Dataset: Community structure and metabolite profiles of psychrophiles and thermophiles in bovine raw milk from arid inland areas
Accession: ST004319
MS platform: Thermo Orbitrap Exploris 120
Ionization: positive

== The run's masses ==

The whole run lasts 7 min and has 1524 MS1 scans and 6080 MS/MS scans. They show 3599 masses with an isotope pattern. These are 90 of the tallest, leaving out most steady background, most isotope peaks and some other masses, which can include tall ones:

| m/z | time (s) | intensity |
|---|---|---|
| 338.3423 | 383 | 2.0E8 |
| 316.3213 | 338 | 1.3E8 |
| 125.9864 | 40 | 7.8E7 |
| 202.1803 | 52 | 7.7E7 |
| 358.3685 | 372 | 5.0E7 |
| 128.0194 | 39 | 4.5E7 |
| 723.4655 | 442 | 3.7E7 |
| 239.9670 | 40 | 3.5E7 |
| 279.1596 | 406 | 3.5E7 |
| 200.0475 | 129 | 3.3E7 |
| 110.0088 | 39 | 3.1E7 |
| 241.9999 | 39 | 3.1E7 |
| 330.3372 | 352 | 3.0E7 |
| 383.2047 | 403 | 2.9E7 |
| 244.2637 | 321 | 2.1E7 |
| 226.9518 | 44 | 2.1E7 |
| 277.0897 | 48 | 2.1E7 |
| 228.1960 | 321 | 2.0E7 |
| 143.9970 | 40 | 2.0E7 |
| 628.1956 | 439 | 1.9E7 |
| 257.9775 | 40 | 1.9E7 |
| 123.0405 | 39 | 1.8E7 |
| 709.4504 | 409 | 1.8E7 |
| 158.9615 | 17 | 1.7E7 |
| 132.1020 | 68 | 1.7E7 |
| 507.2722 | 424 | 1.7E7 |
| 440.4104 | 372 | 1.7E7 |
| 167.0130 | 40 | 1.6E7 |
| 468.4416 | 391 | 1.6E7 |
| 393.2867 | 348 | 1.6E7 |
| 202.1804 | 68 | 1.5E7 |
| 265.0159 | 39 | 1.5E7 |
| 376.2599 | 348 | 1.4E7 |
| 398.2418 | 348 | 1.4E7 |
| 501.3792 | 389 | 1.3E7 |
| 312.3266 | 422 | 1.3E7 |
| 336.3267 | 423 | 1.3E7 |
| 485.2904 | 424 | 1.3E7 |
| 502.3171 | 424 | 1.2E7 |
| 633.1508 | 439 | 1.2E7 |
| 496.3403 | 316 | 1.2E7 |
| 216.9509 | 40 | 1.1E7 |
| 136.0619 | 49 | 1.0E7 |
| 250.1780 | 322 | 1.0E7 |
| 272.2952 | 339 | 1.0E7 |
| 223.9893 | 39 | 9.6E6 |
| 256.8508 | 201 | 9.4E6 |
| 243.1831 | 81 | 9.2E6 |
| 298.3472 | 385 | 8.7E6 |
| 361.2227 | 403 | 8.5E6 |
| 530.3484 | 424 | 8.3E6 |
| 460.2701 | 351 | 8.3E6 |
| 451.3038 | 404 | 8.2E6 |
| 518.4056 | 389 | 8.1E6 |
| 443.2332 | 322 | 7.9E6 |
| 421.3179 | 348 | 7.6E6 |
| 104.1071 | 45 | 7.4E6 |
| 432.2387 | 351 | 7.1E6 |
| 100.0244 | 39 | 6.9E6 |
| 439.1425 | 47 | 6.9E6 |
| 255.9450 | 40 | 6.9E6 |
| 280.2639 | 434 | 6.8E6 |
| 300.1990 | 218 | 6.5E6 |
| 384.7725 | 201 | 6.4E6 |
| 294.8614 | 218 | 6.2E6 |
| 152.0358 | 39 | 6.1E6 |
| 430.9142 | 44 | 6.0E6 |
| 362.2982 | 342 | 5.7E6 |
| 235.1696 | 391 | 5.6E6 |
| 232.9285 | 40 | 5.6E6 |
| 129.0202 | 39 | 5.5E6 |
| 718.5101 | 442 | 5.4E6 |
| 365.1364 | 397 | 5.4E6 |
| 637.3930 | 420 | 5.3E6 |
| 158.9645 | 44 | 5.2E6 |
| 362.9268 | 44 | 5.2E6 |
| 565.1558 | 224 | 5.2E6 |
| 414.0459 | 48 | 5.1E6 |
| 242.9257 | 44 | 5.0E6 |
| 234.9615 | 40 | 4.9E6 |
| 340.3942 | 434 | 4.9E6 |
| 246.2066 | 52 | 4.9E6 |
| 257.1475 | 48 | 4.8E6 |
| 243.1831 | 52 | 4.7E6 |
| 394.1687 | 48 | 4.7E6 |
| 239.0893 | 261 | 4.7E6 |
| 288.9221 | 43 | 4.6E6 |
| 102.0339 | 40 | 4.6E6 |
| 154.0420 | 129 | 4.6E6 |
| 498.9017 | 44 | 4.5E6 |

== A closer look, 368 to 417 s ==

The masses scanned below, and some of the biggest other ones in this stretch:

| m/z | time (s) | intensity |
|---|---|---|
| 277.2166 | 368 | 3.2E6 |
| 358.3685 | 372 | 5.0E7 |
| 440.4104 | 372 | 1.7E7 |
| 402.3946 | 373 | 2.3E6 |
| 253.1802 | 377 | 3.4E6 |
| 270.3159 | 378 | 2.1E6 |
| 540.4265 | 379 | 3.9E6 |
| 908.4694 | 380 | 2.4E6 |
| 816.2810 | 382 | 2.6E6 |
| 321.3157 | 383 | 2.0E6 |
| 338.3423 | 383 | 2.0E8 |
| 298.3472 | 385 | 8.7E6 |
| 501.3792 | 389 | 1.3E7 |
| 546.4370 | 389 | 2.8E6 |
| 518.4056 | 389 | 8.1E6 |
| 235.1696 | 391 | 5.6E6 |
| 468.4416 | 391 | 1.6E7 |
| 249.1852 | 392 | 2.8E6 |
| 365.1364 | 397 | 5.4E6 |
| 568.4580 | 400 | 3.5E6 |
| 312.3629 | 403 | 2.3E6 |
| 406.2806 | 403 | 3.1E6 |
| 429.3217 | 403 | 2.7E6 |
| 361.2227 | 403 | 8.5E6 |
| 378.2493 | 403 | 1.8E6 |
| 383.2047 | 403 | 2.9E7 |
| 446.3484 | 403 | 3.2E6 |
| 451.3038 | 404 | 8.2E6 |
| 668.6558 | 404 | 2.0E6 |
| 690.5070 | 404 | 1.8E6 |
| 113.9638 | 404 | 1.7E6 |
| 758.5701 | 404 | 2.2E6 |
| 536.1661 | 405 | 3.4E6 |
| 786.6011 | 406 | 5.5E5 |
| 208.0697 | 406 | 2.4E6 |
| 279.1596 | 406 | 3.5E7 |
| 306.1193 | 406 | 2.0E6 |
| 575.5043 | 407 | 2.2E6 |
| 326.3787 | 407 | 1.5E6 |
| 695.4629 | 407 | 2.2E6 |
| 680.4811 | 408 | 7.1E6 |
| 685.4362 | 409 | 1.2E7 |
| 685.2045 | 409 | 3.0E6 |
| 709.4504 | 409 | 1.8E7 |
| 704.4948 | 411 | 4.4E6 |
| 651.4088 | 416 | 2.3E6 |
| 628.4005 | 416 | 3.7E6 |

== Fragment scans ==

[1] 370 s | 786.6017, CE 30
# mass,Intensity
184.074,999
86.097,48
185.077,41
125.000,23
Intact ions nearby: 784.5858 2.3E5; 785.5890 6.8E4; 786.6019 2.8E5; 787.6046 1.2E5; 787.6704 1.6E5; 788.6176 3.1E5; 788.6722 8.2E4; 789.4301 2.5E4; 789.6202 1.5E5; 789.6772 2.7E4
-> Level 3: PC 36:2 | C44H84NO8P | [M+H]+.
Assigned peaks:
86.097: C5H12N+
184.074: C5H15NO4P+

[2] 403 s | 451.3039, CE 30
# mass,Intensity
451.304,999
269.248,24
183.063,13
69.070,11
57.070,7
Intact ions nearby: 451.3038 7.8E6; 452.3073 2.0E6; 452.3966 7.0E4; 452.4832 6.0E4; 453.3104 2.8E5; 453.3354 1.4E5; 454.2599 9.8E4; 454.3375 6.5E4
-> Ion formula C24H44NaO6+; adduct and structure open.
Ranked candidates for C24H44O6 [M+Na]+:
Sorbitan monooleate, CCCCCCCCC=CCCCCCCCC(=O)OCC(O)C1OCC(O)C1O: 35%
not listed: 65%
Assigned peaks:
57.070: C4H9+
69.070: C5H9+
183.063: C7H12NaO4+
269.248: C17H33O2+
451.304: precursor

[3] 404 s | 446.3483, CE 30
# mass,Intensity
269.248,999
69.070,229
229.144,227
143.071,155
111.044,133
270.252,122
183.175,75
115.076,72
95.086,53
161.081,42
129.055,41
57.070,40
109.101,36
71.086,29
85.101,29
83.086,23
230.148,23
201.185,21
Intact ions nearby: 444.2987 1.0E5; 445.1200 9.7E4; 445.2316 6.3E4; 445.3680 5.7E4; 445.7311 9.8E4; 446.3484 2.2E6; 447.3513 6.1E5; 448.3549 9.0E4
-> Elutes with scan 2, and together they fit one molecule, C24H44O6, as [M+Na]+ there and [M+NH4]+ here. That would make the ion C24H48NO6+.
Assigned peaks:
69.070: C5H9+
95.086: C7H11+
111.044: C6H7O2+
115.076: C6H11O2+
129.055: C6H9O3+
143.071: C7H11O3+
161.081: C7H13O4+
183.175: C12H23O+
229.144: C12H21O4+
269.248: C17H33O2+

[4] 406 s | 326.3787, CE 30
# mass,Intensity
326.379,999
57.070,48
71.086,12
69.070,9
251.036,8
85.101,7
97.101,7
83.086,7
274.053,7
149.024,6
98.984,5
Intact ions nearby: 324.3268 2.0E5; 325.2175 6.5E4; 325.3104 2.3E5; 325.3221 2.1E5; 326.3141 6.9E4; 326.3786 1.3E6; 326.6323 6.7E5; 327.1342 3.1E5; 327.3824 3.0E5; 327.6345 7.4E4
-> Ion formula C22H48N+; adduct and structure open. Likely class: Organonitrogen compounds.
Assigned peaks:
57.070: C4H9+
69.070: C5H9+
71.086: C5H11+
83.086: C6H11+
85.101: C6H13+
97.101: C7H13+
326.379: precursor

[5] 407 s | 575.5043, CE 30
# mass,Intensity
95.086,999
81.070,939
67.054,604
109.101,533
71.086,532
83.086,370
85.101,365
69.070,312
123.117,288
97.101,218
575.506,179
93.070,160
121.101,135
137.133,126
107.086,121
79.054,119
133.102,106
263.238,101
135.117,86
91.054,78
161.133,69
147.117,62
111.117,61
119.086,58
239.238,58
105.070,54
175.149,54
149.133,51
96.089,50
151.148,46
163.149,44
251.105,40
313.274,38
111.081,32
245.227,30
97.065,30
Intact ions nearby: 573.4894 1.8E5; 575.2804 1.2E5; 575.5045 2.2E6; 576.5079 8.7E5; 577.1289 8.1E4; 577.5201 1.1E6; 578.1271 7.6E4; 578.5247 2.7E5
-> Ion formula C37H67O4+; adduct and structure open. Likely class: Glycerolipids.
Assigned peaks:
67.054: C5H7+
69.070: C5H9+
71.086: C5H11+
79.054: C6H7+
81.070: C6H9+
83.086: C6H11+
85.101: C6H13+
91.054: C7H7+
93.070: C7H9+
95.086: C7H11+
97.101: C7H13+
105.070: C8H9+
107.086: C8H11+
109.101: C8H13+
111.117: C8H15+
119.086: C9H11+
121.101: C9H13+
123.117: C9H15+
133.102: C10H13+
135.117: C10H15+
137.133: C10H17+
147.117: C11H15+
149.133: C11H17+
151.148: C11H19+
161.133: C12H17+
163.149: C12H19+
175.149: C13H19+
239.238: C16H31O+
263.238: C18H31O+
575.506: precursor

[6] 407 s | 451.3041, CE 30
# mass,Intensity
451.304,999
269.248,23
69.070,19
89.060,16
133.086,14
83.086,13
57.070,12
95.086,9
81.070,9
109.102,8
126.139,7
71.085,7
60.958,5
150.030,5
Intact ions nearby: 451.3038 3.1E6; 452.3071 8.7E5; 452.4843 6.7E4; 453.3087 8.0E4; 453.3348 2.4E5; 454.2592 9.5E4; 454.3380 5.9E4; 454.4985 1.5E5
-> Appears at about the same time as scan 3, and the two masses fit one molecule, C24H44O6, as [M+NH4]+ there and [M+Na]+ here. That would make the ion C24H44NaO6+.
Ranked candidates for C24H44O6 [M+Na]+:
Sorbitan monooleate, CCCCCCCCC=CCCCCCCCC(=O)OCC(O)C1OCC(O)C1O: 28%
not listed: 72%
Assigned peaks:
57.070: C4H9+
69.070: C5H9+
71.085: C5H11+
81.070: C6H9+
83.086: C6H11+
95.086: C7H11+
109.102: C8H13+
269.248: C17H33O2+
451.304: precursor

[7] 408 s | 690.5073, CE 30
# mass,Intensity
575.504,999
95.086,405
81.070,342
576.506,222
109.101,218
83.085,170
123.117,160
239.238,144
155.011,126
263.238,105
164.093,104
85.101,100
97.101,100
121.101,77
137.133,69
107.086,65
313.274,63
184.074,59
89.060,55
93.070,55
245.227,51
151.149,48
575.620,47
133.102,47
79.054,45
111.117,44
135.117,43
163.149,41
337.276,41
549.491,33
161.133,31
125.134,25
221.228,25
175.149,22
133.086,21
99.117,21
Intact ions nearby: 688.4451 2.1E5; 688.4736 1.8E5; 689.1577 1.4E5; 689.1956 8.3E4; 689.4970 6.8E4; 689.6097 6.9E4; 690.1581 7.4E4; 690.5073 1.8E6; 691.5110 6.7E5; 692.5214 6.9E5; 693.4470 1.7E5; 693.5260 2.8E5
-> Ion formula C37H73NO8P+; adduct and structure open. Likely class: Glycerophospholipids.
Assigned peaks:
79.054: C6H7+
81.070: C6H9+
83.085: C6H11+
85.101: C6H13+
93.070: C7H9+
95.086: C7H11+
97.101: C7H13+
107.086: C8H11+
109.101: C8H13+
111.117: C8H15+
121.101: C9H13+
123.117: C9H15+
133.102: C10H13+
135.117: C10H15+
137.133: C10H17+
151.149: C11H19+
155.011: C3H8O5P+
163.149: C12H19+
184.074: C5H15NO4P+
239.238: C16H31O+
245.227: C18H29+
263.238: C18H31O+
313.274: C19H37O3+

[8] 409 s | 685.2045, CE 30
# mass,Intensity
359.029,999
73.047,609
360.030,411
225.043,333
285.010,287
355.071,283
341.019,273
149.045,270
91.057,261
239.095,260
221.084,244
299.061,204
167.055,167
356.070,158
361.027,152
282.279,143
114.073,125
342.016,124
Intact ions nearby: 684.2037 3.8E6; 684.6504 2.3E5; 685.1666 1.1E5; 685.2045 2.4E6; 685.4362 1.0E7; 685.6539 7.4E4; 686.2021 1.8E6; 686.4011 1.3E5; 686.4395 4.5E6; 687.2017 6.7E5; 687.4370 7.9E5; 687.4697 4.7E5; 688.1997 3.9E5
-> Reads as siloxane background ion. The spectrum may be mixed.

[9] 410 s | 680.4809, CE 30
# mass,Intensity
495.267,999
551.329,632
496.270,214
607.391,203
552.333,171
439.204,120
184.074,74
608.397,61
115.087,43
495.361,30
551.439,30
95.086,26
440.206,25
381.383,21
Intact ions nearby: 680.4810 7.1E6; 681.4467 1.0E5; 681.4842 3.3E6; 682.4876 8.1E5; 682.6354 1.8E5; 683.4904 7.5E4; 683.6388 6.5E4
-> Tentatively Tris(2,4-di-tert-butylphenyl)phosphate, CC(C)(C)c1ccc(OP(=O)(Oc2ccc(C(C)(C)C)cc2C(C)(C)C)Oc2ccc(C(C)(C)C)cc2C(C)(C)C)c(C(C)(C)C)c1 or a related isomer (C42H63O4P, [M+NH4]+).
Ranked candidates for C42H63O4P [M+NH4]+:
Tris(2,4-di-tert-butylphenyl)phosphate, CC(C)(C)c1ccc(OP(=O)(Oc2ccc(C(C)(C)C)cc2C(C)(C)C)Oc2ccc(C(C)(C)C)cc2C(C)(C)C)c(C(C)(C)C)c1: 43%
tris(3,5-ditert-butylphenyl) phosphate, CC(C)(C)c1cc(OP(=O)(Oc2cc(C(C)(C)C)cc(C(C)(C)C)c2)Oc2cc(C(C)(C)C)cc(C(C)(C)C)c2)cc(C(C)(C)C)c1: 5%
not listed: 52%
Assigned peaks:
184.074: C5H15NO4P+
439.204: C26H32O4P+
495.267: C30H40O4P+
551.329: C34H48O4P+
607.391: C38H56O4P+

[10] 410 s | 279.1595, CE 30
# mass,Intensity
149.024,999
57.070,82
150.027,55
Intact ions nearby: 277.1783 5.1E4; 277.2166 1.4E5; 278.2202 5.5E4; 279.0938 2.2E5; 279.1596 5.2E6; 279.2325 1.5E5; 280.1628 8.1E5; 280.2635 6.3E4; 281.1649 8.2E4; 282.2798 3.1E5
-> [M+H]+ of C16H22O4; probably Dibutyl phthalate, CCCCOC(=O)c1ccccc1C(=O)OCCCC or a near isomer.
Assigned peaks:
57.070: C4H9+
149.024: C8H5O3+

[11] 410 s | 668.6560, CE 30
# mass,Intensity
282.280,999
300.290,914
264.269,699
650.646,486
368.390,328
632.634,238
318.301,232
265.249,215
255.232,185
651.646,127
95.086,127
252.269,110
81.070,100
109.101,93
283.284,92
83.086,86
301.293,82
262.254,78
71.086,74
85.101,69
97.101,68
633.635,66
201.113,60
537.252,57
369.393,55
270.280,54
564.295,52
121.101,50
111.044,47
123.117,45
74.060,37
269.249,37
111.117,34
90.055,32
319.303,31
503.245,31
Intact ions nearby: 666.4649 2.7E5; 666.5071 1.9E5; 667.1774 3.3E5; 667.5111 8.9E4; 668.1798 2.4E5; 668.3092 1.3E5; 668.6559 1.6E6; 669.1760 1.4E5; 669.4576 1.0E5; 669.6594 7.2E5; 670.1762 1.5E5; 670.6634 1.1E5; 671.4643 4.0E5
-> Tentatively the lipid Cer 42:0;O3 (C42H85NO4, [M+H]+).
Assigned peaks:
71.086: C5H11+
81.070: C6H9+
83.086: C6H11+
85.101: C6H13+
95.086: C7H11+
97.101: C7H13+
109.101: C8H13+
111.044: C6H7O2+
121.101: C9H13+
123.117: C9H15+
201.113: C10H17O4+
252.269: C17H34N+
255.232: C16H31O2+
262.254: C18H32N+
264.269: C18H34N+
270.280: C17H36NO+
282.280: C18H36NO+
300.290: C18H38NO2+
318.301: C18H40NO3+
368.390: C24H50NO+
632.634: C42H82NO2+
650.646: C42H84NO3+

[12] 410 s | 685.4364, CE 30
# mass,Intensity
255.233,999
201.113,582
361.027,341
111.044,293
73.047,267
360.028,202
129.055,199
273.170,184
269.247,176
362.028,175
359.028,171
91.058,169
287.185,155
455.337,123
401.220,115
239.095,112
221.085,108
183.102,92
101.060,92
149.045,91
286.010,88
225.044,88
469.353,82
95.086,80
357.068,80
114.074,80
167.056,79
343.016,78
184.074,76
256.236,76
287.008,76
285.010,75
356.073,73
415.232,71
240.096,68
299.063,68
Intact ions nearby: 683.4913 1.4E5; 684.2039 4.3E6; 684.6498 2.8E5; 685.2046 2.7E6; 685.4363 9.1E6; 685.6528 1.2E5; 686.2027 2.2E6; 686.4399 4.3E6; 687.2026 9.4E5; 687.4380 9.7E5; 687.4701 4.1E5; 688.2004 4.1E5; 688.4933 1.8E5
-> Reads as siloxane background ion. A better scan would help confirm this.

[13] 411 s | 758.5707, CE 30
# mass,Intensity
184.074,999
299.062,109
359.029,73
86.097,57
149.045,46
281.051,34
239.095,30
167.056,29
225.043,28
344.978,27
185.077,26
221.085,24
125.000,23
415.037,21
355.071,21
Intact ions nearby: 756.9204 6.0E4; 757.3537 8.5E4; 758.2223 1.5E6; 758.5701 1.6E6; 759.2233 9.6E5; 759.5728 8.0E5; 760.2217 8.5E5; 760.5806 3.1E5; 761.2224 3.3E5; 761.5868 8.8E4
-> Ion C42H81NO8P+, likely [M+H]+ of C42H80NO8P; structure open. The spectrum may be mixed.
Assigned peaks:
86.097: C5H12N+
149.045: C5H9O5+
184.074: C5H15NO4P+

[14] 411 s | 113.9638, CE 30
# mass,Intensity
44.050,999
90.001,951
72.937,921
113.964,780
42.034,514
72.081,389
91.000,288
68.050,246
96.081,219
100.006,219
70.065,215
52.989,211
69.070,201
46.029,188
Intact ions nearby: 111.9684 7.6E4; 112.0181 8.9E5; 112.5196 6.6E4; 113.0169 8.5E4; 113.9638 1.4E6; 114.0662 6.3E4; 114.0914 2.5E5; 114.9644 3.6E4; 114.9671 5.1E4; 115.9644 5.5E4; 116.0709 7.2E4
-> Formula: undetermined. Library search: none.

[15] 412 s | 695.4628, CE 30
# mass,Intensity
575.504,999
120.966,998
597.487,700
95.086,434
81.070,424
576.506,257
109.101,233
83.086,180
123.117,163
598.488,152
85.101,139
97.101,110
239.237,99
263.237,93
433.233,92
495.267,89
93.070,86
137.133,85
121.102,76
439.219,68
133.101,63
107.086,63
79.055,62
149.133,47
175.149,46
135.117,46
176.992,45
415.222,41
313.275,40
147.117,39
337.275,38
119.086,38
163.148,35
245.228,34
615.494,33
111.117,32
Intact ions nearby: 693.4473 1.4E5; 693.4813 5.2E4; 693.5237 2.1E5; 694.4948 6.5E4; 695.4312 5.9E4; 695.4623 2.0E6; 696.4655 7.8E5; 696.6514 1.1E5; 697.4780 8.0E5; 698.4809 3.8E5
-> Ion formula C37H69NaO8P+; adduct and structure open.

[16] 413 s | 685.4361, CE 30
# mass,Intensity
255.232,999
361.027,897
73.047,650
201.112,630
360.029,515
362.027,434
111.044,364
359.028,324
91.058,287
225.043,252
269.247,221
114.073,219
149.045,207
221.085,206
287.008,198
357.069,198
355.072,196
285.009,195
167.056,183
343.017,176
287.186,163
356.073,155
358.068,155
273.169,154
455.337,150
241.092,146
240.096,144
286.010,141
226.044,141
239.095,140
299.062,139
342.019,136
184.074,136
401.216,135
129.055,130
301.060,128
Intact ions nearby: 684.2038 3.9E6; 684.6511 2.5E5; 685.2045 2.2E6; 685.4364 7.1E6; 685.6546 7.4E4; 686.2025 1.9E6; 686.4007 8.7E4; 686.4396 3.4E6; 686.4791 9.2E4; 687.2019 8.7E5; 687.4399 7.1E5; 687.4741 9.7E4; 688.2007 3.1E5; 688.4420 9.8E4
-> Reads as siloxane background ion. A better scan would help confirm this.

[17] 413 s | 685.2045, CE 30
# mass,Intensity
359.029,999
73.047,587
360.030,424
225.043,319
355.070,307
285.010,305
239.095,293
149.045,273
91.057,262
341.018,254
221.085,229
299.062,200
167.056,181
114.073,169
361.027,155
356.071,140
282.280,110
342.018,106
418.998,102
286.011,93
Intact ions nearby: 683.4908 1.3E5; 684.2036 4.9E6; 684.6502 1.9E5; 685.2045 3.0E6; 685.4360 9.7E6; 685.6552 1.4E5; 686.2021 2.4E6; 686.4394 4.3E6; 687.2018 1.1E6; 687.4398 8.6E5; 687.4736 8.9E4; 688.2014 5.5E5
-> Reads as siloxane background ion. The spectrum may be mixed.

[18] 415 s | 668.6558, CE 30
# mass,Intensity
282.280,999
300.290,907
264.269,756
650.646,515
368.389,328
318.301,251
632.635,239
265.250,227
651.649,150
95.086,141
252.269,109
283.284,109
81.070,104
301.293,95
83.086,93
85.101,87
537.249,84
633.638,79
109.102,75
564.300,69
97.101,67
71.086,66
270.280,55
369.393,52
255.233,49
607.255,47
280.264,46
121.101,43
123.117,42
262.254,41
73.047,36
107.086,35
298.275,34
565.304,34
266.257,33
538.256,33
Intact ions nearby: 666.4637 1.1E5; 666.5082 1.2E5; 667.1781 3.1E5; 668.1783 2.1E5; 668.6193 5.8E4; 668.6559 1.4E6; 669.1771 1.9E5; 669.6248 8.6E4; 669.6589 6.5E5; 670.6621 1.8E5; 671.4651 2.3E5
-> Tentatively the lipid Cer 42:0;O3 (C42H85NO4, [M+H]+).
Assigned peaks:
71.086: C5H11+
81.070: C6H9+
83.086: C6H11+
85.101: C6H13+
95.086: C7H11+
97.101: C7H13+
109.102: C8H13+
121.101: C9H13+
123.117: C9H15+
252.269: C17H34N+
255.233: C16H31O2+
262.254: C18H32N+
264.269: C18H34N+
270.280: C17H36NO+
280.264: C18H34NO+
282.280: C18H36NO+
300.290: C18H38NO2+
318.301: C18H40NO3+
368.389: C24H50NO+
632.635: C42H82NO2+
650.646: C42H84NO3+

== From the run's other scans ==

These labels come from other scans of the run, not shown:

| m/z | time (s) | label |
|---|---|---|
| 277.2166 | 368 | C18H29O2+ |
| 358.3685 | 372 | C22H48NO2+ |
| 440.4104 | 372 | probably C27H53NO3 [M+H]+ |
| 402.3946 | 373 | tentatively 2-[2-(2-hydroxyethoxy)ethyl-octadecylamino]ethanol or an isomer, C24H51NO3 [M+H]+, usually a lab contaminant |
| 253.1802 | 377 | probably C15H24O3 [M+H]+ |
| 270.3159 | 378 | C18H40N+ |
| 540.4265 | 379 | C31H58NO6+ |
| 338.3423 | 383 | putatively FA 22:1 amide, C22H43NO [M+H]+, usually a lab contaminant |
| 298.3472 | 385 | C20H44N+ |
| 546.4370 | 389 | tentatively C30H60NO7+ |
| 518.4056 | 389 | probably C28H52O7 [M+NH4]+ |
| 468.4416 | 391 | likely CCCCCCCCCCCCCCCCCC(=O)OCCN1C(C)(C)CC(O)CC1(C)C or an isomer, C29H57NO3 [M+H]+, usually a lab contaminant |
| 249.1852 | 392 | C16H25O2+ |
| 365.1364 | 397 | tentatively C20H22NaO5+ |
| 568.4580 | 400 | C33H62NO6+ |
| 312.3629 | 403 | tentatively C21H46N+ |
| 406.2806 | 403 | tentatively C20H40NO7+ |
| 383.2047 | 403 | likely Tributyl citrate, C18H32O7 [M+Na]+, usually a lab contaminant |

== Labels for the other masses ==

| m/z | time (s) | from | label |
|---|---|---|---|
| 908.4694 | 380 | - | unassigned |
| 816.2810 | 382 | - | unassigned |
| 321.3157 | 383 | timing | probably [M+H-NH3]+ of the molecule that gives 338.3423 (putatively FA 22:1 amide), usually a lab contaminant |
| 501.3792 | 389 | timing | probably [M+H]+ of the molecule that gives 518.4056 (C28H52O7) |
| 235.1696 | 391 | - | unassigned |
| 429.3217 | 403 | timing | probably [M+H]+ of the molecule that gives 446.3484 (C24H44O6) |
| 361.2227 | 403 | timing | probably [M+H]+ of the molecule that gives 383.2047 (likely Tributyl citrate), usually a lab contaminant |
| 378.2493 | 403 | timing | probably [M+NH4]+ of the molecule that gives 383.2047 (likely Tributyl citrate), usually a lab contaminant |
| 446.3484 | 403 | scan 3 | probably C24H44O6 [M+NH4]+ |
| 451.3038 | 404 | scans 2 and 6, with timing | probably [M+Na]+ of the molecule that gives 446.3484 (C24H44O6) |
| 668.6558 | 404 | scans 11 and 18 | tentatively Cer 42:0;O3, C42H85NO4 [M+H]+ |
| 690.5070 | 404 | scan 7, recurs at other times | C37H73NO8P+ (perhaps background, or a peak's tail) |
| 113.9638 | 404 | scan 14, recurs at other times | unassigned (perhaps background, or a peak's tail) |
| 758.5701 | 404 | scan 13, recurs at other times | probably C42H80NO8P [M+H]+ (the spectrum may be mixed) (perhaps background, or a peak's tail) |
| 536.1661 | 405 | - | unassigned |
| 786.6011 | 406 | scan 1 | PC 36:2, C44H84NO8P [M+H]+ |
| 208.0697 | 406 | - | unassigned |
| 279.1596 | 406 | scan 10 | likely Dibutyl phthalate or an isomer, C16H22O4 [M+H]+, usually a lab contaminant |
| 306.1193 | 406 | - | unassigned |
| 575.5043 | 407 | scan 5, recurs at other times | C37H67O4+ (perhaps background, or a peak's tail) |
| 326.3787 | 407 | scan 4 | C22H48N+ |
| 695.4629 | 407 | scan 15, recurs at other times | probably C37H69NaO8P+ (perhaps background, or a peak's tail) |
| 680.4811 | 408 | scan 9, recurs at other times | tentatively Tris(2,4-di-tert-butylphenyl)phosphate or an isomer, C42H63O4P [M+NH4]+, usually a lab contaminant (perhaps background, or a peak's tail) |
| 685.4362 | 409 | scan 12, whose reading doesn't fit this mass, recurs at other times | unassigned (perhaps background, or a peak's tail) |
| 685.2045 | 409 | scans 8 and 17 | probably a siloxane background ion |
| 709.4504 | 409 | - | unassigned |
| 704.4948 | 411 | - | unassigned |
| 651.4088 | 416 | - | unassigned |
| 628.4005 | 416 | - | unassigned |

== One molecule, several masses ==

- At 383 s, 2 masses probably come from one molecule, putatively FA 22:1 amide (C22H43NO), usually a lab contaminant: 338.3423 [M+H]+ and 321.3157 [M+H-NH3]+.
- At 389 s, 2 masses probably come from one molecule, C28H52O7: 518.4056 [M+NH4]+ and 501.3792 [M+H]+.
- At 403 s, 3 masses probably come from one molecule, likely Tributyl citrate (C18H32O7), usually a lab contaminant: 383.2047 [M+Na]+, 361.2227 [M+H]+ and 378.2493 [M+NH4]+.
- At 403 s, 3 masses probably come from one molecule, C24H44O6: 446.3484 [M+NH4]+, 429.3217 [M+H]+ and 451.3038 [M+Na]+.